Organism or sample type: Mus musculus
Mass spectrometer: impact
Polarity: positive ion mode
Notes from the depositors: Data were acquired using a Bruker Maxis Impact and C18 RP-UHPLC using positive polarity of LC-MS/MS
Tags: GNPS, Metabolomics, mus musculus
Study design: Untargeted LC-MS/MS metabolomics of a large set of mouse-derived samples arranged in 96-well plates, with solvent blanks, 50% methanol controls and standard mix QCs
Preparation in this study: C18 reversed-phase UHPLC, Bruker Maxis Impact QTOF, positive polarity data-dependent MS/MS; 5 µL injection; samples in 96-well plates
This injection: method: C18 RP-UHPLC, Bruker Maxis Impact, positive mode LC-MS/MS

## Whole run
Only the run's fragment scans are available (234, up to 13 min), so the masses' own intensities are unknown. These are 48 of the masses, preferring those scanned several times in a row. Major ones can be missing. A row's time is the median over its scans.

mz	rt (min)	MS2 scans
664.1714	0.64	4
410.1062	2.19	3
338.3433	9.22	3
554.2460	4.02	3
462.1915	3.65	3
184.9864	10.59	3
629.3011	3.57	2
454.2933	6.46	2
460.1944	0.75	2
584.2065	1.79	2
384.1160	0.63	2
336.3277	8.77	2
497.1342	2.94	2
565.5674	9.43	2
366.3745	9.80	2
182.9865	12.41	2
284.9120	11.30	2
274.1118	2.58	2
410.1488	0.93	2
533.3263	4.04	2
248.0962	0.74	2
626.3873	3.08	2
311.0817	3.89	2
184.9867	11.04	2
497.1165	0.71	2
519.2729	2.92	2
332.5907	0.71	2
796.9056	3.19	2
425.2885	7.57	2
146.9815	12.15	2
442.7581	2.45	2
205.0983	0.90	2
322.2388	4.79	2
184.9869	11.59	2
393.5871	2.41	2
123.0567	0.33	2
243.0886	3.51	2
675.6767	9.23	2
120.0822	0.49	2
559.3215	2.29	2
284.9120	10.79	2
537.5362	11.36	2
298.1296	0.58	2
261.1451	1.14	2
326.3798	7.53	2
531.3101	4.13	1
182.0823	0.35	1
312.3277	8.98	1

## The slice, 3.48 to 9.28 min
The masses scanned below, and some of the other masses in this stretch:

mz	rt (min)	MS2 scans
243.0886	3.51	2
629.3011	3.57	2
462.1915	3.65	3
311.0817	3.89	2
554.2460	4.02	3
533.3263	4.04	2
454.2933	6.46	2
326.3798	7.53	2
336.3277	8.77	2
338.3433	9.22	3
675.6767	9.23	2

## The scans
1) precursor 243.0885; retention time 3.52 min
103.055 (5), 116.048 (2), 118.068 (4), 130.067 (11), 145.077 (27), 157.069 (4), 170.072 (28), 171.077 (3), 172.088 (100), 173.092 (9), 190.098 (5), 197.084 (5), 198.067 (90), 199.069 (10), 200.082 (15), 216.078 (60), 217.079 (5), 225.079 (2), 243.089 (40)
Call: C12H10N4O2, seen as [M+H]+. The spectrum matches lumichrome, Cc1cc2nc3[nH]c(=O)[nH]c(=O)c3nc2cc1C (MSI level 2). Compound class: Organoheterocyclic compounds > Pteridines and derivatives.
Fragment ions:
- 243.089 C12H11N4O2+ precursor
- 216.078 C11H10N3O2+
- 200.082 C11H10N3O+
- 198.067 C11H8N3O+
- 197.084 C11H9N4+
- 172.088 C10H10N3+
- 170.072 C10H8N3+
- 145.077 C9H9N2+
- 130.067 C9H8N+
- 103.055 C8H7+

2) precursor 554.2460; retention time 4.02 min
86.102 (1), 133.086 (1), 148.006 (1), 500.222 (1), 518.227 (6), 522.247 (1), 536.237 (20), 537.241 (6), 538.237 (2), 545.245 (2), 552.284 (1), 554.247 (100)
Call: Level 4: C27H41NO7P2 | [M+H]+.
Fragment ions:
- 554.247 C27H42NO7P2+ precursor
- 536.237 C27H40NO6P2+
- 518.227 C27H38NO5P2+

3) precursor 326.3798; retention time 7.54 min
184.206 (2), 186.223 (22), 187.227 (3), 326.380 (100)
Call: Didecyl-dimethylammonium, CCCCCCCCCC[N+](C)(C)CCCCCCCCCC or a close isomer (C22H48N, [M]+). Likely class: Organonitrogen compounds.
Fragment ions:
- 326.380 C22H48N+ precursor
- 186.223 C12H28N+
- 184.206 C12H26N+

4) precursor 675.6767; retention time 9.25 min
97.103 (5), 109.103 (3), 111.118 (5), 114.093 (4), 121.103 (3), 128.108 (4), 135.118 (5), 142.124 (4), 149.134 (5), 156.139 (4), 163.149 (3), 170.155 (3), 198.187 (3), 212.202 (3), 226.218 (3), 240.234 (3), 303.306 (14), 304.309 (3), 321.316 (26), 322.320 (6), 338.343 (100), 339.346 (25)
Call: Ion formula C44H87N2O2+; adduct and structure open. Likely class: Fatty Acyls.
Fragment ions:
- 338.343 C22H44NO+
- 321.316 C22H41O+
- 303.306 C22H39+
- 149.134 C11H17+
- 142.124 C8H16NO+
- 135.118 C10H15+
- 128.108 C7H14NO+
- 114.093 C6H12NO+
- 111.118 C8H15+

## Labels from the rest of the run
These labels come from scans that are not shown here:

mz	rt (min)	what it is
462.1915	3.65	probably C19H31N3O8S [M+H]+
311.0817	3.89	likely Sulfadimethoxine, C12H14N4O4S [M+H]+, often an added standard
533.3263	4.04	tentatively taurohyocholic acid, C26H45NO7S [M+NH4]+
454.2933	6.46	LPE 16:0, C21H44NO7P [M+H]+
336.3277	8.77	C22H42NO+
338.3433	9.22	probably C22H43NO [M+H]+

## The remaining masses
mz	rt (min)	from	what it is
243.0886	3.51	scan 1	putatively lumichrome, C12H10N4O2 [M+H]+
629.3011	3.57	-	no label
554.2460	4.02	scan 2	probably C27H41NO7P2 [M+H]+
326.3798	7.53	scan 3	Didecyl-dimethylammonium or an isomer, C22H48N [M]+, usually a lab contaminant
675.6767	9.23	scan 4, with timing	probably [2M+H]+ of the molecule that gives 338.3433 (C22H43NO)

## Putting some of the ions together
- At 9.22 min, 2 masses probably come from one molecule, C22H43NO: 338.3433 [M+H]+ and 675.6767 [2M+H]+.